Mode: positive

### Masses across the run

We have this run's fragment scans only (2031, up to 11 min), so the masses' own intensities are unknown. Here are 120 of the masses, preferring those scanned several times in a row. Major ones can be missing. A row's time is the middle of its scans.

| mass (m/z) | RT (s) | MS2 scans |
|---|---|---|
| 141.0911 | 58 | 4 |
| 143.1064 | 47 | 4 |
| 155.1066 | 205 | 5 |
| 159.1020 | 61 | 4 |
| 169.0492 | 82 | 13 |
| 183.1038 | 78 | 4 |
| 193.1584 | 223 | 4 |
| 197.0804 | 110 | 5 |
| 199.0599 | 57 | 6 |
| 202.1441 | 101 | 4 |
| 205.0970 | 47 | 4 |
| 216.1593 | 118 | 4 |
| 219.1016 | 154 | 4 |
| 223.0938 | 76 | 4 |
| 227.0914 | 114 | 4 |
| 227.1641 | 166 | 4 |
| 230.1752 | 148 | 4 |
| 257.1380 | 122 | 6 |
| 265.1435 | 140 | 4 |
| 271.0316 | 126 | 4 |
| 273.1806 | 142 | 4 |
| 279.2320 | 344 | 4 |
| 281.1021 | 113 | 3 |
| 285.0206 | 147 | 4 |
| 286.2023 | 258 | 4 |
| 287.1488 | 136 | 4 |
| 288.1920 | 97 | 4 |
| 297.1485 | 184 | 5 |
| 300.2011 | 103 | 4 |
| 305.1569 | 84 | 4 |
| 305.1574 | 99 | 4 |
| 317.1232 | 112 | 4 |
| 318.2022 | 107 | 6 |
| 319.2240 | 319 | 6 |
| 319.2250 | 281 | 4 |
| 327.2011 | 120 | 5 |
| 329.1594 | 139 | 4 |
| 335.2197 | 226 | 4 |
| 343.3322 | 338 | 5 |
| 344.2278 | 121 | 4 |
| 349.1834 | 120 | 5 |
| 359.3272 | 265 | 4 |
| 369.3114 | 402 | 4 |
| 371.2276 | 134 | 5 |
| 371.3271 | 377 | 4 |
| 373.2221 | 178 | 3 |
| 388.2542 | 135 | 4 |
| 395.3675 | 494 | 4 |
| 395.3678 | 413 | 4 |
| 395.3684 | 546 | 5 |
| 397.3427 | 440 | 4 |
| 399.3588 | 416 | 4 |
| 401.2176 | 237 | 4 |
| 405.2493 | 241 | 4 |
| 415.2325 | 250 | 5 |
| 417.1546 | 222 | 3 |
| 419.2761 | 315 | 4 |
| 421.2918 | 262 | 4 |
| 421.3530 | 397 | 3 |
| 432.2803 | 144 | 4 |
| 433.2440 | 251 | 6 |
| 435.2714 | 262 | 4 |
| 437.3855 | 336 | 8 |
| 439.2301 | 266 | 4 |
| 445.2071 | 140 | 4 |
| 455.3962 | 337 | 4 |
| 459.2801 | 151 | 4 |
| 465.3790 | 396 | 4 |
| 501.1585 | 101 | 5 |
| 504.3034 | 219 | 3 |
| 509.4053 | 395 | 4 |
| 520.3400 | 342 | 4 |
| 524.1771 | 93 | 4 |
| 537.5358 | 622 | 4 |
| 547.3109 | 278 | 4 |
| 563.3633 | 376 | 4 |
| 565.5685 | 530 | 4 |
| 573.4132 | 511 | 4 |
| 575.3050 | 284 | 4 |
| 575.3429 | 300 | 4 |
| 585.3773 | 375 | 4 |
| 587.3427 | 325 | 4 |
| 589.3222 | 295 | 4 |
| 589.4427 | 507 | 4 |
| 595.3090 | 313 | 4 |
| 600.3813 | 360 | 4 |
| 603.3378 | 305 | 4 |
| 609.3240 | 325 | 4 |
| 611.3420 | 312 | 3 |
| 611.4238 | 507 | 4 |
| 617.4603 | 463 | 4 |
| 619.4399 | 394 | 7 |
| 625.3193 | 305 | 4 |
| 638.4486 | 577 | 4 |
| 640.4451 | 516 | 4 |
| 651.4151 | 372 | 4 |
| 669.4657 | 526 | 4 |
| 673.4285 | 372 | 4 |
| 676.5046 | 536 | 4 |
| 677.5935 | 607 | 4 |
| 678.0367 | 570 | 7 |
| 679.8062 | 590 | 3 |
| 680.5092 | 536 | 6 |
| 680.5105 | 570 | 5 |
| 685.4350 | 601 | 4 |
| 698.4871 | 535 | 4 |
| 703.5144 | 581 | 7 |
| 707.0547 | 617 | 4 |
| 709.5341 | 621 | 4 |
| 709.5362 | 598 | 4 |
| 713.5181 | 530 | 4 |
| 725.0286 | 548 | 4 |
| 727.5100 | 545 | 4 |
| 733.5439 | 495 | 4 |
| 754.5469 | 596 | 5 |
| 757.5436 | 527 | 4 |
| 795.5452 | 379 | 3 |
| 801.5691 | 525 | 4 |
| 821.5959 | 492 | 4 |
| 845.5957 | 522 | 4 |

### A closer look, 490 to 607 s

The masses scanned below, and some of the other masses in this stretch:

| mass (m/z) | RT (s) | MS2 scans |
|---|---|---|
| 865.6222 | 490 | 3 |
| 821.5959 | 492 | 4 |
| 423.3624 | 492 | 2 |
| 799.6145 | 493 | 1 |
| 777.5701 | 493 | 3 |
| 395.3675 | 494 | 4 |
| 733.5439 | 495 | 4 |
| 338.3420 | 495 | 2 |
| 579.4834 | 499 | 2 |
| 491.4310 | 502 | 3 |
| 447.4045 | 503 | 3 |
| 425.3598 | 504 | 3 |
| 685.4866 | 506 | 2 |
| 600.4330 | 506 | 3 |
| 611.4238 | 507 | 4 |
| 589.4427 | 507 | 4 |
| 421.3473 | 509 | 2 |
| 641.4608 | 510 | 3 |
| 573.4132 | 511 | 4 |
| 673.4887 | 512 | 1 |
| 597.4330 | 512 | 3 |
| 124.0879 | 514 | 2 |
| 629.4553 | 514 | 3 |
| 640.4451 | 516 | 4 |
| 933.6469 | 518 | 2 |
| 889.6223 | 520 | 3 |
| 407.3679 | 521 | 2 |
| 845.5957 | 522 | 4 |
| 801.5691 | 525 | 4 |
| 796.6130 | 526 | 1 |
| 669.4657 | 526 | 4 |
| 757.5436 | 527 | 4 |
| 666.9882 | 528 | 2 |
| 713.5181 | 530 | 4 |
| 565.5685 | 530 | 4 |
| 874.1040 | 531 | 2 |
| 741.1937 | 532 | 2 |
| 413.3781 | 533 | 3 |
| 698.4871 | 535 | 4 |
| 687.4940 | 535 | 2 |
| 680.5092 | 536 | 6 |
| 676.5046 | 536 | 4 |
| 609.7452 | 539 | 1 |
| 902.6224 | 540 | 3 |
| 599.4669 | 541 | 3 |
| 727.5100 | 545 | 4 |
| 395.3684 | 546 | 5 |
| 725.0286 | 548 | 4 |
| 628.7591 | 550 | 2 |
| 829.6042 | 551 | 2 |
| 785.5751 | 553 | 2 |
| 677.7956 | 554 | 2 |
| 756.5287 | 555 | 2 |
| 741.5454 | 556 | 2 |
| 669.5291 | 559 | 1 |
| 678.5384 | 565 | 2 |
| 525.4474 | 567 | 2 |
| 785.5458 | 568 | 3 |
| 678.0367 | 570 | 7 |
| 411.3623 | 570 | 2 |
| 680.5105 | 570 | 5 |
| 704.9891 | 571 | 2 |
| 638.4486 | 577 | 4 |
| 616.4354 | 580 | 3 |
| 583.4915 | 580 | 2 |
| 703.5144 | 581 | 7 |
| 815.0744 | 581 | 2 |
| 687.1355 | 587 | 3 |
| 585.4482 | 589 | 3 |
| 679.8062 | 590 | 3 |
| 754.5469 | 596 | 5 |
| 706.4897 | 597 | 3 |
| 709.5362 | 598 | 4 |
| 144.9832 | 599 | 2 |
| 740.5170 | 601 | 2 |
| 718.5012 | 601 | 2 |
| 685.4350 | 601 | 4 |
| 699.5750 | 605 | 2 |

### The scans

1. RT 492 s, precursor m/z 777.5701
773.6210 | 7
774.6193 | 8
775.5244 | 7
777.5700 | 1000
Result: The ion is C40H82NaO12+. Another ion of the same compound would help confirm this.

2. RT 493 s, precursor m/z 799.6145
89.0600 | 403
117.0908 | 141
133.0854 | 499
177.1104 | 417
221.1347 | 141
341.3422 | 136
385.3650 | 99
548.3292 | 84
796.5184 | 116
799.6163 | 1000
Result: Tentative composition C42H87O13+.

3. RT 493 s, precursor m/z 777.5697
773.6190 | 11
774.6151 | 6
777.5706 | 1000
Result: The ion is C40H82NaO12+. Another ion of the same compound would help confirm this.

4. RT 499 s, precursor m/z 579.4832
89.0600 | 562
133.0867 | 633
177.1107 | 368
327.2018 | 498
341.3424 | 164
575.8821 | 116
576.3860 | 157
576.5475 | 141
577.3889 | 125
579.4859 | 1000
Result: Ion C32H67O8+, likely [M+H]+ of C32H66O8; structure open. Likely class: Organooxygen compounds.
Ranked candidates for C32H66O8 [M+H]+: CCCCCCCCCCCCCCCCCCOCCOCCOCCOCCOCCOCCOCCO 0.46 | other 0.54
Assigned peaks: 579.4859 C32H67O8+ (precursor) | 341.3424 C22H45O2+ | 327.2018 C14H31O8+

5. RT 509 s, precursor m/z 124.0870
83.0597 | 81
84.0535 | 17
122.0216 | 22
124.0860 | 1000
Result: The ion is C6H10N3+.
Assigned peaks: 124.0860 C6H10N3+ (precursor) | 83.0597 C4H7N2+

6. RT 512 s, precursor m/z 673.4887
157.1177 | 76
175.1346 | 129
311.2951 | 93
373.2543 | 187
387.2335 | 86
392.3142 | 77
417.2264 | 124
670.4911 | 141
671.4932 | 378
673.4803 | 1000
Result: No annotation.

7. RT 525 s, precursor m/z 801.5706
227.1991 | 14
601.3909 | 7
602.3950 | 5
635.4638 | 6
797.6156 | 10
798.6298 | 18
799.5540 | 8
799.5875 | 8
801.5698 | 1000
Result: Tentative composition C42H82NaO12+. This scan alone may not settle the call.

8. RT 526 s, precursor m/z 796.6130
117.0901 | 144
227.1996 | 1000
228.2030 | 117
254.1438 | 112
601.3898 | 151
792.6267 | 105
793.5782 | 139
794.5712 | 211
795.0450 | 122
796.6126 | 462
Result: Tentatively CCCCCCCCCCCC(=O)OCCOCCOCCOCCOCCOCCOCCOCCOCCOC(=O)CCCCCCCCCCC or a related isomer (C42H82O12, [M+NH4]+). This scan alone may not settle the call.
Assigned peaks: 796.6126 C42H86NO12+ (precursor) | 227.1996 C14H27O2+ | 117.0901 C6H13O2+

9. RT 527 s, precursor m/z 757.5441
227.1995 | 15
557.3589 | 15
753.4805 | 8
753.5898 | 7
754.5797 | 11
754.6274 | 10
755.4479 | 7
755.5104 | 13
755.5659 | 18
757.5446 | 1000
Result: Tentative composition C40H78NaO11+. Another ion of the same compound would help confirm this.

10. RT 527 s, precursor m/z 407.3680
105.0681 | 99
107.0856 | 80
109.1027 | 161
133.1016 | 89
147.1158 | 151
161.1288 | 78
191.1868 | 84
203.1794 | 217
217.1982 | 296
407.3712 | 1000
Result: Small ions: 147.1158 C11H15+, 133.1016 C10H13+, 107.0856 C8H11+.

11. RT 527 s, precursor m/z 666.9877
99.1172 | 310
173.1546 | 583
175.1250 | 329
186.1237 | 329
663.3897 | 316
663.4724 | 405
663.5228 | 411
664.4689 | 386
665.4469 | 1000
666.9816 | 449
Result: Small ions: 99.1172 C7H15+.

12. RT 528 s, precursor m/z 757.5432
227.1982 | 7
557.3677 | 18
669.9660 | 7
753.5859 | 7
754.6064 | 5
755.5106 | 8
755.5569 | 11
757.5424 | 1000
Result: Tentative composition C40H78NaO11+. Another ion of the same compound would help confirm this.

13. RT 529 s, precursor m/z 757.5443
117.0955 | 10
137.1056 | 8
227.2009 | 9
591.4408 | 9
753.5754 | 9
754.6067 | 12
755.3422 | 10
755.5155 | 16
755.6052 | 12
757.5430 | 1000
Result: Tentative composition C40H78NaO11+. Another ion of the same compound would help confirm this.

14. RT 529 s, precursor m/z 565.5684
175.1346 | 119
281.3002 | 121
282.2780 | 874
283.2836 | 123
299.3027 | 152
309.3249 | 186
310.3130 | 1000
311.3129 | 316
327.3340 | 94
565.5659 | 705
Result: Tentative composition C36H73N2O2+.

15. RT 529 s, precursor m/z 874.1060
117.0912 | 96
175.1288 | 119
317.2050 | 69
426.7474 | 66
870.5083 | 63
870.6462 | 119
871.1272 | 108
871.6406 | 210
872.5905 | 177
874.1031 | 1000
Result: Small ions: 117.0912 C6H13O2+.

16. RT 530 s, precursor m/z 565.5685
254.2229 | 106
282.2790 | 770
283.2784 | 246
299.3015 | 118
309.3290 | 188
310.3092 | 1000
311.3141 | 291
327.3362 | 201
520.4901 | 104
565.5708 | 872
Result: Candidate ion formulas, none certain: C36H73N2O2+ 0.14.

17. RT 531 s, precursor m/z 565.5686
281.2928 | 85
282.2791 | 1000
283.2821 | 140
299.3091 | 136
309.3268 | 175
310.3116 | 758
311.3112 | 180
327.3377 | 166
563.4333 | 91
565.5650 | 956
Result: Likely N-[2-(hexadecanoylamino)ethyl]octadecanamide, CCCCCCCCCCCCCCCCCC(=O)NCCNC(=O)CCCCCCCCCCCCCCC or a close isomer (C36H72N2O2, [M+H]+). Likely class: Fatty Acyls. This scan alone may not settle the call.
Assigned peaks: 565.5650 C36H73N2O2+ (precursor) | 327.3377 C20H43N2O+ | 310.3116 C20H40NO+ | 309.3268 C20H41N2+ | 282.2791 C18H36NO+

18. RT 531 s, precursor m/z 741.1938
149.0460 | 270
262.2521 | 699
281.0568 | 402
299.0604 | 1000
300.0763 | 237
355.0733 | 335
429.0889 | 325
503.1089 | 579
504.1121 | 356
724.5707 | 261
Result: Reads as siloxane background ion. This scan alone may not settle the call.

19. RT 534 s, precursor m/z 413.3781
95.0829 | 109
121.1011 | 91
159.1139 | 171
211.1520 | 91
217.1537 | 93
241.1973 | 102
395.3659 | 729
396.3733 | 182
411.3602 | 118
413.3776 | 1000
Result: The ion is C29H49O+.

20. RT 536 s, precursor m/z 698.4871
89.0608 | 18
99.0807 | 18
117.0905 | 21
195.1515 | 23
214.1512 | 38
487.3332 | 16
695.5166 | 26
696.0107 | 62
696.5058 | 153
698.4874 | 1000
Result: Small ions: 99.0807 C6H11O+.

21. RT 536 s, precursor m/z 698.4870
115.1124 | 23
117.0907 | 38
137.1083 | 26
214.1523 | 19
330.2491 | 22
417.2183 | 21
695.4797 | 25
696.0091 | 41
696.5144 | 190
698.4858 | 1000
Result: Small ions: 115.1124 C7H15O+.

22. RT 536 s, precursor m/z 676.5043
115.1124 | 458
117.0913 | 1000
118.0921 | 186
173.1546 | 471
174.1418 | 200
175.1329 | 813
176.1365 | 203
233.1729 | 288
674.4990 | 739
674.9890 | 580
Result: Small ions: 117.0913 C6H13O2+, 115.1124 C7H15O+.

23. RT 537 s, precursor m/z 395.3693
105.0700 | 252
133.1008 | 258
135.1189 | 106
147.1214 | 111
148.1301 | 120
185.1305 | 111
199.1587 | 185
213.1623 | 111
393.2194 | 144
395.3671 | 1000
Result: Tentative composition C29H47+. This scan alone may not settle the call.

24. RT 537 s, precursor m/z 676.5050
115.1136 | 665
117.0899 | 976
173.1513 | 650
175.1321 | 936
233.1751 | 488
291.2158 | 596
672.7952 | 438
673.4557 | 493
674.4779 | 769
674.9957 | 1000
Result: Unassigned.

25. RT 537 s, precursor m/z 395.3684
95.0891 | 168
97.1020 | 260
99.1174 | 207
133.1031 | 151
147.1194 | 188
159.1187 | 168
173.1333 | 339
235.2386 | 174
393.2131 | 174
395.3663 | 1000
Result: Tentative composition C29H47+. This scan alone may not settle the call.

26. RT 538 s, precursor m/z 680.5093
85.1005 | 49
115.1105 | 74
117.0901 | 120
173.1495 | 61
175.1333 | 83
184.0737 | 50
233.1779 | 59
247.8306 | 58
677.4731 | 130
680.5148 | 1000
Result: Small ions: 85.1005 C6H13+.

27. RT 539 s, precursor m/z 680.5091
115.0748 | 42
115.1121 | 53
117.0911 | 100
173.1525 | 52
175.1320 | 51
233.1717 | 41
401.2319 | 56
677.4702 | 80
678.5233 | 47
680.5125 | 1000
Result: Small ions: 117.0911 C6H13O2+, 115.1121 C7H15O+.

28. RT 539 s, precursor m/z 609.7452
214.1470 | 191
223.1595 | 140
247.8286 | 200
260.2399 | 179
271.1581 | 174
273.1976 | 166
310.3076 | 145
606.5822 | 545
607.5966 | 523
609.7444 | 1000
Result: Unassigned.

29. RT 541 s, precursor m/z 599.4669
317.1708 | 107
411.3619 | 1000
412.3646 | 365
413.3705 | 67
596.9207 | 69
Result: The ion is C38H63O5+. This scan alone may not settle the call.
Assigned peaks: 411.3619 C29H47O+

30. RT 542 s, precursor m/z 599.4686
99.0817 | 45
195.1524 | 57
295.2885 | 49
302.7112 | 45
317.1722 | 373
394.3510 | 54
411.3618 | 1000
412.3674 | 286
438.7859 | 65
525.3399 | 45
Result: The ion is C38H63O5+. This scan alone may not settle the call.
Assigned peaks: 411.3618 C29H47O+

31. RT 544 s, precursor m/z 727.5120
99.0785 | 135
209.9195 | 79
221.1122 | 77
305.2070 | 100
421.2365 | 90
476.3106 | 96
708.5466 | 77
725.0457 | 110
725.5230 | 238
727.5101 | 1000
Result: Not annotated.

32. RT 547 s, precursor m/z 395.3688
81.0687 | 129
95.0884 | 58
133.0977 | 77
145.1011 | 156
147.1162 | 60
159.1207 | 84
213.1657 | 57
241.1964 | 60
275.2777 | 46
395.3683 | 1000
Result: The ion is C29H47+. This scan alone may not settle the call.

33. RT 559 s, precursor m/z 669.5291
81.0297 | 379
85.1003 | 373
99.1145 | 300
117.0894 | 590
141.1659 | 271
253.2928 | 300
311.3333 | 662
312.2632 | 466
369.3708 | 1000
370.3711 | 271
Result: Tentative composition C39H73O8+. Much of the strong signal is not assigned to this ion.

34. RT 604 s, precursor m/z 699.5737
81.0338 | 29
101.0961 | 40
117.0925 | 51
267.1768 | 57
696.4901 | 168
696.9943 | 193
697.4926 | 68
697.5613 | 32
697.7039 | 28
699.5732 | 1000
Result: Small ions: 101.0961 C6H13O+, 81.0338 C5H5O+.

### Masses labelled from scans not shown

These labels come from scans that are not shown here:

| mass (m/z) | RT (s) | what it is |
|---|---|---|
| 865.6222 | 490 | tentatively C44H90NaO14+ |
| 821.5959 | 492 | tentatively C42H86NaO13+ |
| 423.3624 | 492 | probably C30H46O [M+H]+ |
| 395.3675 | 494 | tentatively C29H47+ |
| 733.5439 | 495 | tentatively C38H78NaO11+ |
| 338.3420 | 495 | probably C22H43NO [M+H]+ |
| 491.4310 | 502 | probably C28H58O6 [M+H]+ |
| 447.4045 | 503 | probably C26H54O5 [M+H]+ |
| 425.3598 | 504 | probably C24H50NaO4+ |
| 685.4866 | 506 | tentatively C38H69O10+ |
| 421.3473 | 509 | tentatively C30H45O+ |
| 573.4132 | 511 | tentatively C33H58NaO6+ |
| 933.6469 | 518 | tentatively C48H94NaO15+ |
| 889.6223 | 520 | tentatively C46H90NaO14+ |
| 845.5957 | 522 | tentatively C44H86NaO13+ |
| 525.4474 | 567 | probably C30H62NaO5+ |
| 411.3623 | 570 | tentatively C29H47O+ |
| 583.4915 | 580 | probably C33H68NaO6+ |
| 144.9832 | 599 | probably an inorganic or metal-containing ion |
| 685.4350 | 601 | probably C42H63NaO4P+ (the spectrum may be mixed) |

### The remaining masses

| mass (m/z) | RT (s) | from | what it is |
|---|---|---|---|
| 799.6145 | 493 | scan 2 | tentatively C42H87O13+ |
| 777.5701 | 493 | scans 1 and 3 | probably C40H82NaO12+ |
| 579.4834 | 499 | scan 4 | probably C32H66O8 [M+H]+ |
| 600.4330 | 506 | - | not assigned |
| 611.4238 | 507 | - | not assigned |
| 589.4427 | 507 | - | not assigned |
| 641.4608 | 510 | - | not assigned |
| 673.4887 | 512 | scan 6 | not assigned |
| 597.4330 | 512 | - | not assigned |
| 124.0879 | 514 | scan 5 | C6H10N3+ |
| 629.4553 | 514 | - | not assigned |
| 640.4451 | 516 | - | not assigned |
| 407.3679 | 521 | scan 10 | not assigned |
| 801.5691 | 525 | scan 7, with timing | probably [M+Na]+ of the molecule that gives 796.6130 (C42H82O12), usually a lab contaminant |
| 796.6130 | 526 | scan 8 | tentatively CCCCCCCCCCCC(=O)OCCOCCOCCOCCOCCOCCOCCOCCOCCOC(=O)CCCCCCCCCCC or an isomer, C42H82O12 [M+NH4]+, usually a lab contaminant |
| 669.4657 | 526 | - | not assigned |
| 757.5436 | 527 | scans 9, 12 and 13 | tentatively C40H78NaO11+ |
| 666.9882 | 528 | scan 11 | not assigned |
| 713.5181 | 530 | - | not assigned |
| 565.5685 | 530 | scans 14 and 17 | likely N-[2-(hexadecanoylamino)ethyl]octadecanamide or an isomer, C36H72N2O2 [M+H]+, usually a lab contaminant |
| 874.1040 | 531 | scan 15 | not assigned |
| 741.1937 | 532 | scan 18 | probably a siloxane background ion |
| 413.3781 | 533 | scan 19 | probably C29H49O+ |
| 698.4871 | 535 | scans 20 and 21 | not assigned |
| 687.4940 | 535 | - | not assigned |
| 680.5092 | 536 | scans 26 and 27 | not assigned |
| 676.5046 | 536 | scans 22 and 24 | not assigned |
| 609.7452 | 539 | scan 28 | not assigned |
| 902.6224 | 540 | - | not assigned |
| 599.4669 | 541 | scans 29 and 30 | probably C38H63O5+ |
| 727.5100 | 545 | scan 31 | not assigned |
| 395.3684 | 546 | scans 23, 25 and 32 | tentatively C29H47+ |
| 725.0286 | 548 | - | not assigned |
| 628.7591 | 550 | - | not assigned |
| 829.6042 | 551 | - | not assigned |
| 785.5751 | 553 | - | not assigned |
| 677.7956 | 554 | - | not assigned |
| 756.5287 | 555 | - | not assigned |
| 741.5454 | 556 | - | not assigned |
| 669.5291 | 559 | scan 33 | tentatively C39H73O8+ (the spectrum may be mixed) |
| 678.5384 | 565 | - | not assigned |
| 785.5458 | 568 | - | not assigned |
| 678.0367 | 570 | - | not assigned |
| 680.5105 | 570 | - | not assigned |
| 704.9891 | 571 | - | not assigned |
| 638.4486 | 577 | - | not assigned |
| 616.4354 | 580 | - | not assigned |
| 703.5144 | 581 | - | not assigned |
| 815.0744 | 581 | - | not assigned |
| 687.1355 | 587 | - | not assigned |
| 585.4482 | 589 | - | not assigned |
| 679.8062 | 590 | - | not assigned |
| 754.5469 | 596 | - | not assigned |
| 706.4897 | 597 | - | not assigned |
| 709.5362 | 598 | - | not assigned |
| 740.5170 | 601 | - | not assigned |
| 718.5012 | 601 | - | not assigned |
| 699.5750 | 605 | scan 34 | not assigned |

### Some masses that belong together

- At 526 s, 2 masses probably come from one molecule, tentatively CCCCCCCCCCCC(=O)OCCOCCOCCOCCOCCOCCOCCOCCOCCOC(=O)CCCCCCCCCCC or an isomer (C42H82O12), usually a lab contaminant: 796.6130 [M+NH4]+ and 801.5691 [M+Na]+.